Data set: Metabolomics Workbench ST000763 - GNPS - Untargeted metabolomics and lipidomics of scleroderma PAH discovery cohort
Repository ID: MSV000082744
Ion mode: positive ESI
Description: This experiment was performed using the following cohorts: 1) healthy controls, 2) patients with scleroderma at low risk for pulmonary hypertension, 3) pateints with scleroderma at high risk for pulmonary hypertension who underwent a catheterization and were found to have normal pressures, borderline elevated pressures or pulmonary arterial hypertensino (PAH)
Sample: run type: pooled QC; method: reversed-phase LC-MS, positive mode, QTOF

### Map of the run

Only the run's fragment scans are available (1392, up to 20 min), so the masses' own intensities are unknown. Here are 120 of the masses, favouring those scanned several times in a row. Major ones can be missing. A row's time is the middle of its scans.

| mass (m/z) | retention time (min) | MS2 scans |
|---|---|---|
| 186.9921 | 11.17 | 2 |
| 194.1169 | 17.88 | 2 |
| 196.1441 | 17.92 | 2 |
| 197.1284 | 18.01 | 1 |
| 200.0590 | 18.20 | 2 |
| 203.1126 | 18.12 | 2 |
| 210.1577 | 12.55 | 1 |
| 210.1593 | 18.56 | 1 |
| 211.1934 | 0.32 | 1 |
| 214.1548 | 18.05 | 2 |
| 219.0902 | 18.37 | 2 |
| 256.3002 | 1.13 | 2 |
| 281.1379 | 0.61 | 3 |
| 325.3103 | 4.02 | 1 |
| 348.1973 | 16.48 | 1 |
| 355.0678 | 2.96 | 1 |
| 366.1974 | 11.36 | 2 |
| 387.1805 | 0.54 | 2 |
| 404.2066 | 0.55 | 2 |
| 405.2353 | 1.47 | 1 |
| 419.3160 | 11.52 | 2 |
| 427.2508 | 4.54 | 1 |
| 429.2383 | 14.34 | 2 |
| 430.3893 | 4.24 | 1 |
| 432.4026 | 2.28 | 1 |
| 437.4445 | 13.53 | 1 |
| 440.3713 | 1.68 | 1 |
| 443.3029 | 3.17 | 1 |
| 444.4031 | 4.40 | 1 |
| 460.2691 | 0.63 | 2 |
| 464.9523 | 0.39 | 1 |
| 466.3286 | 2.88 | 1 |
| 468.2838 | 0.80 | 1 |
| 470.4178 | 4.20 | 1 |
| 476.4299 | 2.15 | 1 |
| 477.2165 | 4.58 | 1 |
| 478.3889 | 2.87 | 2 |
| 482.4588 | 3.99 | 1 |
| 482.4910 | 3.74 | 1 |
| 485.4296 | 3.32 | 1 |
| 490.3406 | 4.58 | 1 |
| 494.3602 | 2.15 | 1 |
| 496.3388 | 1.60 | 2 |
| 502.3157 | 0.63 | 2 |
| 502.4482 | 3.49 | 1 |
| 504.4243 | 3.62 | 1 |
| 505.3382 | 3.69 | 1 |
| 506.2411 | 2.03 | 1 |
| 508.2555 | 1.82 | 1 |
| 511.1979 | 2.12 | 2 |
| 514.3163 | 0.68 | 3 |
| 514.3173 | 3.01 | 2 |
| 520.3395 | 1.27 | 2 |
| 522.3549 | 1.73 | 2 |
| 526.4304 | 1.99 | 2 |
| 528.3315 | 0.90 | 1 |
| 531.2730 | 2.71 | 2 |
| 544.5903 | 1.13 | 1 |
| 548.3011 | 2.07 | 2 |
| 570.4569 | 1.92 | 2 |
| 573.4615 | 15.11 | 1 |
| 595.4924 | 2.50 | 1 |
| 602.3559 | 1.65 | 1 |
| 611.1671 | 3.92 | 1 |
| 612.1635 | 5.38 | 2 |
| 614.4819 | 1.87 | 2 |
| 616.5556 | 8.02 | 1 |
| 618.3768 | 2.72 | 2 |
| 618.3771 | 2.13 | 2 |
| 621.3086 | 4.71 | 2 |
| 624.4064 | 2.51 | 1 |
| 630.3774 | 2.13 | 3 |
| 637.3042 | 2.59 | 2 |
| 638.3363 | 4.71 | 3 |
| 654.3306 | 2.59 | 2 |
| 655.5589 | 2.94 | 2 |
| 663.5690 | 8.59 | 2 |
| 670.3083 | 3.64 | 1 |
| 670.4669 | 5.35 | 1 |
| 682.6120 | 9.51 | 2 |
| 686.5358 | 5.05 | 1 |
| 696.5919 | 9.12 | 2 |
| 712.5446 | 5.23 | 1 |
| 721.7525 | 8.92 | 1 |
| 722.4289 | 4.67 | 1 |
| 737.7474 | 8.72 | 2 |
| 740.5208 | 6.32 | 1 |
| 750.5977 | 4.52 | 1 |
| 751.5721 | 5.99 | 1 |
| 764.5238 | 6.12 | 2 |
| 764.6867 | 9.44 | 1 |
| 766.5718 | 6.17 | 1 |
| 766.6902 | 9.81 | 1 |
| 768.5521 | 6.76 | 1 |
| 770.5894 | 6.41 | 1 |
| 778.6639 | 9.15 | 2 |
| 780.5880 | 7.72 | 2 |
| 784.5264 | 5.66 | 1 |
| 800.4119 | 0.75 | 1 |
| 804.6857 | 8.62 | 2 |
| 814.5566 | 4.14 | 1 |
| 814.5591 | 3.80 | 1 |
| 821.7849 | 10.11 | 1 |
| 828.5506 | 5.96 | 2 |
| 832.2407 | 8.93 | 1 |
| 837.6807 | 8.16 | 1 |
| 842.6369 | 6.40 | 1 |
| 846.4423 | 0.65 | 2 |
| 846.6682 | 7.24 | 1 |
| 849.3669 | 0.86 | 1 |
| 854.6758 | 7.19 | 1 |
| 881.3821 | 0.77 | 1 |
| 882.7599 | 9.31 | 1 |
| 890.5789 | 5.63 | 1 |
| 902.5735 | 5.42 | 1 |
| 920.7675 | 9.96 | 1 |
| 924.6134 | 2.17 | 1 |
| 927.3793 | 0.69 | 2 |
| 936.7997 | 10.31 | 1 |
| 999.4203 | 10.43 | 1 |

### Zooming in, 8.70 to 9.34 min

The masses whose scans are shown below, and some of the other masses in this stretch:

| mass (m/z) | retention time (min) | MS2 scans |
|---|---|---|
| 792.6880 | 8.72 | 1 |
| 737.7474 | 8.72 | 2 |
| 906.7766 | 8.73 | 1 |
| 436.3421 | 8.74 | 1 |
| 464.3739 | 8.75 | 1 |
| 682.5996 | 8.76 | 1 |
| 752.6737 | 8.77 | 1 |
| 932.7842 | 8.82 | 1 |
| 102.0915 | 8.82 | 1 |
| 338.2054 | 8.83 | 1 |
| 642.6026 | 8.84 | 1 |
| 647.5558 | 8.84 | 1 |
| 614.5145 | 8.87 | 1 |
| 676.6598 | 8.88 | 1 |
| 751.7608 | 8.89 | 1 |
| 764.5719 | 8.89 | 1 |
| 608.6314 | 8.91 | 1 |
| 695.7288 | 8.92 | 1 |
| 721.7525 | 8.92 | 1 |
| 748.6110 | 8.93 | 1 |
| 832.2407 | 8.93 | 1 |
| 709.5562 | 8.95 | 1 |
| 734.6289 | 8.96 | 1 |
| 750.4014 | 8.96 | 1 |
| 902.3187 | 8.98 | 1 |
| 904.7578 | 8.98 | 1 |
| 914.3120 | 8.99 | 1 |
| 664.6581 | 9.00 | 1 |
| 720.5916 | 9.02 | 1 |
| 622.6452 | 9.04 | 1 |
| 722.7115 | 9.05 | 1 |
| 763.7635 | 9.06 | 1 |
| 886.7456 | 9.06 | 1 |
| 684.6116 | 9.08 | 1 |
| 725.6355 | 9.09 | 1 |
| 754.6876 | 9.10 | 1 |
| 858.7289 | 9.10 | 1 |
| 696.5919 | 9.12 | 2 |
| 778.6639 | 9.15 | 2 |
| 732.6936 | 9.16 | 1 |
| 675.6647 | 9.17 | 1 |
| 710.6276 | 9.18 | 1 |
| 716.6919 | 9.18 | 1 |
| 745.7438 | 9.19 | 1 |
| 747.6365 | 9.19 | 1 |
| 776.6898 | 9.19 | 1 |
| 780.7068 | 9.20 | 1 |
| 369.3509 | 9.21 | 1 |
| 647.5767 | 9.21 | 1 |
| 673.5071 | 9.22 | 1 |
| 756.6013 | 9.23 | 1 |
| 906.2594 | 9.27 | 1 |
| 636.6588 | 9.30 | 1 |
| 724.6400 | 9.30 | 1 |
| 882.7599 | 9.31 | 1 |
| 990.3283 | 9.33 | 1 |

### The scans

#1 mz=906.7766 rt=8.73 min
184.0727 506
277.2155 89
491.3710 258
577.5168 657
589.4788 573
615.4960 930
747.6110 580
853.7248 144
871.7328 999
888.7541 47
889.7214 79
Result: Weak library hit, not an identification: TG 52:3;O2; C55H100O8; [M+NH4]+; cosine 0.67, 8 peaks. No formula scored well.

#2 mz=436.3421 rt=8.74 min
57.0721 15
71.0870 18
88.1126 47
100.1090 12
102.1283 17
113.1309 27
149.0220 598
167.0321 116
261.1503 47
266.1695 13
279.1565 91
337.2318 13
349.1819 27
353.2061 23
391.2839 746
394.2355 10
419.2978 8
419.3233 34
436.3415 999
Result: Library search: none. No formula scored well. Precursor loses C2H7N to 391.2839. Small ions: 88.1126 C5H14N+.

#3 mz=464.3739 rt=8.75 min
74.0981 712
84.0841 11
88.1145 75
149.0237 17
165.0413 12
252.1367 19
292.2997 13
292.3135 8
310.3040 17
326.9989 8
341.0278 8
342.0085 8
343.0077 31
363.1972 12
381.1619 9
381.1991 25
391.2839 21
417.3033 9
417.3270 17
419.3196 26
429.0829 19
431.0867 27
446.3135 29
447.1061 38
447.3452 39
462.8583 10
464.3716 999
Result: Ion formula probably C28H50NO4+. A better scan would help confirm this.

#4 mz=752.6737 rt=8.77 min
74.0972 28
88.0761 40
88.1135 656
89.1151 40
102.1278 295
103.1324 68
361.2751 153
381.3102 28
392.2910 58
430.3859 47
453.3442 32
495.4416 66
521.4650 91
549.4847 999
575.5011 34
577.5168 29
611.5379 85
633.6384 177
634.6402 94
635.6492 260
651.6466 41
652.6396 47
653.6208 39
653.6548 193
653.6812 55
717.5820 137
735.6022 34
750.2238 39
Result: Ion formula probably C46H90NO6+. A better scan would help confirm this.

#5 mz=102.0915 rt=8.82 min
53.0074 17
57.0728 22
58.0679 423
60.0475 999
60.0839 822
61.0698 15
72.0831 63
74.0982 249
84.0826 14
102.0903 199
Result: Ion formula probably C5H12NO+.

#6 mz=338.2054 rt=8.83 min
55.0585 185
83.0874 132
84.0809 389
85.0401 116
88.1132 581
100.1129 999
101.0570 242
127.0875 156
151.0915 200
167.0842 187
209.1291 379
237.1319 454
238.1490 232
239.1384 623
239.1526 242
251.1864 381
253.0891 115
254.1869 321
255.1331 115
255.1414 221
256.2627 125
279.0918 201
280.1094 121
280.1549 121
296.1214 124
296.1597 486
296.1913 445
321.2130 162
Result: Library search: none. No formula scored well. Precursor loses C3H6 to 296.1597. Small ions: 127.0875 C6H11N2O+, 100.1129 C6H14N+, 85.0401 C3H5N2O+, 84.0809 C5H10N+. Often a marker: 84.0809 (lysine or pipecolate immonium); isomers are possible.

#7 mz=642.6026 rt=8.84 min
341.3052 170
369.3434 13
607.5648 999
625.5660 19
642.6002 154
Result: Ion formula probably C39H80NO5+.
Annotated peaks:
642.6002 precursor
607.5648 C39H75O4+ (H2O + NH3 lost)
341.3052 C21H41O3+

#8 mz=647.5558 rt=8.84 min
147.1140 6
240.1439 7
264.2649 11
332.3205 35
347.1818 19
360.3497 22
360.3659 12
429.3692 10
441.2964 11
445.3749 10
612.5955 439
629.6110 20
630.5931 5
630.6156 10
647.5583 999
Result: Ion formula probably C39H76NaO5+.

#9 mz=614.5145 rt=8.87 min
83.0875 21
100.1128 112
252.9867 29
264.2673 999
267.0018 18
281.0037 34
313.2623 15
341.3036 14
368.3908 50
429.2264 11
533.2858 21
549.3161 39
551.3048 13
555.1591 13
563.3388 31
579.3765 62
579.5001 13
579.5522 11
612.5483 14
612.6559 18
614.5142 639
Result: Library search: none. Candidate ion formulas, none certain: C39H68NO4+, score 0.32. Small ions: 100.1128 C6H14N+.

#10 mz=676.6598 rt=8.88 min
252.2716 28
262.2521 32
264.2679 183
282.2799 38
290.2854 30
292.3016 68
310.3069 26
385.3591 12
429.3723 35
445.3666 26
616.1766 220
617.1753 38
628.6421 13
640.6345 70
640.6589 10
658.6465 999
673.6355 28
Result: A weak lead: Cer 44:2;O2, C44H85NO3, [M+H]+. (p = 0.56).
Annotated peaks:
658.6465 C44H84NO2+ (H2O lost)
292.3016 C20H38N+
264.2679 C18H34N+

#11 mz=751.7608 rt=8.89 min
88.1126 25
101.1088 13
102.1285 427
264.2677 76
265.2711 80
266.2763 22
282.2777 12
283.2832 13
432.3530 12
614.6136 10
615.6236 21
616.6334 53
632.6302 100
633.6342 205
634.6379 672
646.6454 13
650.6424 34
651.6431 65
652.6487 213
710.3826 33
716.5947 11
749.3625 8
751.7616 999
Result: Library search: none. Candidate ion formulas, none certain: C48H99N2O3+, score 0.18. Small ions: 102.1285 C6H16N+.

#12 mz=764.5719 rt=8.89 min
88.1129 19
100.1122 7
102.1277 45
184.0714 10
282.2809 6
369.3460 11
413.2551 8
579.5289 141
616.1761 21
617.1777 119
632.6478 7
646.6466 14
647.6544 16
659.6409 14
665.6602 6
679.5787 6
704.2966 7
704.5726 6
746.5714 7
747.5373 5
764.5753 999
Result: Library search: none. No formula scored well. Small ions: 102.1277 C6H16N+, 88.1129 C5H14N+.

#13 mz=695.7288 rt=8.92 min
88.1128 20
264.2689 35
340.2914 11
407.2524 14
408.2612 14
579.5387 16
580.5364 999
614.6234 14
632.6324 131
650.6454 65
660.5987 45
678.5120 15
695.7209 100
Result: Likely inorganic or metal-containing ion. (p = 0.80)

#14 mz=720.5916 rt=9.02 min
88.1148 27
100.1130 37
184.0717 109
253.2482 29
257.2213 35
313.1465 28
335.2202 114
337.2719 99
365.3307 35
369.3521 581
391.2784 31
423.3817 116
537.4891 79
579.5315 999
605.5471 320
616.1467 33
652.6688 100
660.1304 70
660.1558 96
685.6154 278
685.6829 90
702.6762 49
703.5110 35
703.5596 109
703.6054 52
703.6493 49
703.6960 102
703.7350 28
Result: Ion formula probably C47H78NO4+. A better scan would help confirm this.

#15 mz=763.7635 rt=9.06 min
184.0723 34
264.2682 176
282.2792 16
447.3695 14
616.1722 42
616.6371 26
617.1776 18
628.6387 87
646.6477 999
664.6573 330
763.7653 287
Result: C49H99N2O3+; most likely C49H95NO3 as [M+NH4]+. No structure assigned. (p = 0.75).
Annotated peaks:
763.7653 precursor
664.6573 C43H86NO3+ (C6H13N lost)
646.6477 C43H84NO2+
264.2682 C18H34N+

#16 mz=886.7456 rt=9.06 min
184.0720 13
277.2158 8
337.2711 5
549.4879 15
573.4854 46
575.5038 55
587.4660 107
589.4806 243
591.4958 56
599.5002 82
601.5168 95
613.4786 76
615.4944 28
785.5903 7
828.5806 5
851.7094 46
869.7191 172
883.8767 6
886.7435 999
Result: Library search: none. No formula scored well. Precursor loses NH3 to 869.7191, H2O + NH3 to 851.7094.

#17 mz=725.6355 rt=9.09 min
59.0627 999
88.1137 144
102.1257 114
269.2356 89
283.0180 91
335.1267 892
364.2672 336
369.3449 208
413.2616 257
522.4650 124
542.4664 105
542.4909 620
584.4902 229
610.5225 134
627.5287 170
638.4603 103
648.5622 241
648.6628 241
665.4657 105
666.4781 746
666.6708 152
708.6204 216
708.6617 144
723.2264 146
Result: Ion formula probably C43H85N2O6+. Another ion of the same compound would help confirm this.

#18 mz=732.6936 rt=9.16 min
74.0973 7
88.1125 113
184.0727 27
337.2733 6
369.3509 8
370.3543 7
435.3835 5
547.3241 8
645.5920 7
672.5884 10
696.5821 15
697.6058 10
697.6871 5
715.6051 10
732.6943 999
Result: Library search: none. No formula scored well. Small ions: 88.1125 C5H14N+, 74.0973 C4H12N+.

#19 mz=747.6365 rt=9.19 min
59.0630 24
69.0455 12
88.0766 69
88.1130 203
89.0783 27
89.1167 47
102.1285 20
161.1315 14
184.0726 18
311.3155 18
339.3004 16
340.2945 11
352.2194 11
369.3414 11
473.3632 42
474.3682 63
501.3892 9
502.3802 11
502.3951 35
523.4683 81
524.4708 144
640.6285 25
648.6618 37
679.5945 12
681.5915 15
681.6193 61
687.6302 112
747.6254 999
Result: Ion formula probably C49H83N2O3+. Another ion of the same compound would help confirm this. (p = 0.60).
Annotated peaks:
687.6302 C48H81NO+•
681.6193 C46H81O3+ (C3H2N2 lost)
681.5915 C44H77N2O3+ (C5H6 lost)
679.5945 C48H75N2+
640.6285 C43H80N2O+•
524.4708 C35H60N2O+•
473.3632 C33H47NO+•
339.3004 C20H39N2O2+
102.1285 C6H16N+
88.1130 C5H14N+
88.0766 C4H10NO+
69.0455 C3H5N2+

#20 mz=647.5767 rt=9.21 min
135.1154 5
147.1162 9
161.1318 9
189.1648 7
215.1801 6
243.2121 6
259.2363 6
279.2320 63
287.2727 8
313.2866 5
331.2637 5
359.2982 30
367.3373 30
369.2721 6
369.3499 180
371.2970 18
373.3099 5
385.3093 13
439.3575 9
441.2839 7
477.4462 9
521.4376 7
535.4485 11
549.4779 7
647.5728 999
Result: A weak lead: CE 18:3, C45H74O2, [M+H]+. (p = 0.51).
Annotated peaks:
647.5728 precursor
535.4485 C37H59O2+
477.4462 C35H57+
439.3575 C30H47O2+
385.3093 C26H41O2+
369.3499 C27H45+
367.3373 C27H43+
287.2727 C21H35+
279.2320 C18H31O2+
189.1648 C14H21+
161.1318 C12H17+
147.1162 C11H15+

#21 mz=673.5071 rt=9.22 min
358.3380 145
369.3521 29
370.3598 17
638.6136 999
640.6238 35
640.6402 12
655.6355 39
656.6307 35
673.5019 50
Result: Likely inorganic or metal-containing ion. (p = 0.80)

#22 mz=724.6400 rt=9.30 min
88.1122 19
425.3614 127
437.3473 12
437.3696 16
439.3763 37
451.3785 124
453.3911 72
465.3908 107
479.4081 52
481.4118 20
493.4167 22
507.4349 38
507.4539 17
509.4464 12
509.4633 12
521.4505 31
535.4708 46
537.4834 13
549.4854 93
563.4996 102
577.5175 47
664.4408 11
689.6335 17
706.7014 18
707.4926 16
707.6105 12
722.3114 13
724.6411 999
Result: Ion formula C44H86NO6+; adduct and structure open. (p = 1.00).
Annotated peaks:
724.6411 precursor
689.6335 C44H83NO4+•
577.5175 C37H69O4+
549.4854 C35H65O4+
535.4708 C34H63O4+
479.4081 C30H55O4+
451.3785 C28H51O4+
439.3763 C27H51O4+
425.3614 C26H49O4+

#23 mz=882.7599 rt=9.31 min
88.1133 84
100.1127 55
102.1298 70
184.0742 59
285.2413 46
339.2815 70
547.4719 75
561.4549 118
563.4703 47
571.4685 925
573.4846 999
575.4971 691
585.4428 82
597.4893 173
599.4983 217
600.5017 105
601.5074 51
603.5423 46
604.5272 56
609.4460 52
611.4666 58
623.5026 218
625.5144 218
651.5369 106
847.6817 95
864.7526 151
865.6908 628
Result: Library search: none. No formula scored well. Precursor loses H2O to 864.7526. Small ions: 100.1127 C6H14N+.

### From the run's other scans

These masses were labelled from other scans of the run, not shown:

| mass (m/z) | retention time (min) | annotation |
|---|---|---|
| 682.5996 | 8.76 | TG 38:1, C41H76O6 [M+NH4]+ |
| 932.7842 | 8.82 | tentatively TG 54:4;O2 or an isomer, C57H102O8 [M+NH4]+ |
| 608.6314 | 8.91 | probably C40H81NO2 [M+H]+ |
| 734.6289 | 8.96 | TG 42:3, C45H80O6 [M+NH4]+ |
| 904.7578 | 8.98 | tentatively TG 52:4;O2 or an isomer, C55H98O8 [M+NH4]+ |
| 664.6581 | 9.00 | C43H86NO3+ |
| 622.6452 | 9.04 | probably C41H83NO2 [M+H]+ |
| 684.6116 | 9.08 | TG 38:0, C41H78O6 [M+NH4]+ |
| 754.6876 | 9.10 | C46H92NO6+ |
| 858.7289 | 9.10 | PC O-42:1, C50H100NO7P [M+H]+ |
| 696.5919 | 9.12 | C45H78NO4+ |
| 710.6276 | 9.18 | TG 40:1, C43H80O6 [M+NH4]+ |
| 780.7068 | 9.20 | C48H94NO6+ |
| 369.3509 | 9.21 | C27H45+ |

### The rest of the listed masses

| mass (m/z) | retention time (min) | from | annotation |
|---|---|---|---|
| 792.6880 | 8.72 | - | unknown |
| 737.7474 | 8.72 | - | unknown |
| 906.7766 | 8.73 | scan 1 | unknown |
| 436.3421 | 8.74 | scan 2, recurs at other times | unknown (perhaps background, or a peak's tail) |
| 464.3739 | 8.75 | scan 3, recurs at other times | tentatively C28H50NO4+ (perhaps background, or a peak's tail) |
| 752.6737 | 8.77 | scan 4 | tentatively C46H90NO6+ |
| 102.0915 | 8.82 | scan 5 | tentatively C5H12NO+ |
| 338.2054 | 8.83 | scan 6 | unknown |
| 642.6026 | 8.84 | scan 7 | tentatively C39H80NO5+ |
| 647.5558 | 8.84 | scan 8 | tentatively C39H76NaO5+ |
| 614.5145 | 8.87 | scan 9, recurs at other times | unknown (perhaps background, or a peak's tail) |
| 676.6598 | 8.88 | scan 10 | tentatively Cer 44:2;O2, C44H85NO3 [M+H]+ |
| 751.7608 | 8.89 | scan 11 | unknown |
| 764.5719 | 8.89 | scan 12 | unknown |
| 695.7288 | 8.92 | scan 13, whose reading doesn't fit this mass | unknown |
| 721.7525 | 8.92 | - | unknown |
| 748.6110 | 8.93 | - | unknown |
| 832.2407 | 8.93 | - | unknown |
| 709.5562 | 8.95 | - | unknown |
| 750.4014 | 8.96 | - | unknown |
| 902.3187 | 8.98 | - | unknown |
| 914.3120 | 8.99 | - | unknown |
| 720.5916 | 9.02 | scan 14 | tentatively C47H78NO4+ |
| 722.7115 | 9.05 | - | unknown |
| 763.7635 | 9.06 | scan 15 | probably C49H95NO3 [M+NH4]+ |
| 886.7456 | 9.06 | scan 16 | unknown |
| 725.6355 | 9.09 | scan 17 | tentatively C43H85N2O6+ |
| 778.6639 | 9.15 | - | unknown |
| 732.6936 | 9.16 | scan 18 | unknown |
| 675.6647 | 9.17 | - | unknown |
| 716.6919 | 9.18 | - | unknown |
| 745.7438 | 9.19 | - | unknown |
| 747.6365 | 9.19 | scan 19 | tentatively C49H83N2O3+ |
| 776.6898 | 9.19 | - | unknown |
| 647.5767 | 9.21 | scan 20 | tentatively CE 18:3, C45H74O2 [M+H]+ |
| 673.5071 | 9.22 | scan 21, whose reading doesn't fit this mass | unknown |
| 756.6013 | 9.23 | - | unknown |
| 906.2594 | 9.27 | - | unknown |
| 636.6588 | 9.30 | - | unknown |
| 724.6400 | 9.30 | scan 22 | C44H86NO6+ |
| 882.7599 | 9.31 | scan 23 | unknown |
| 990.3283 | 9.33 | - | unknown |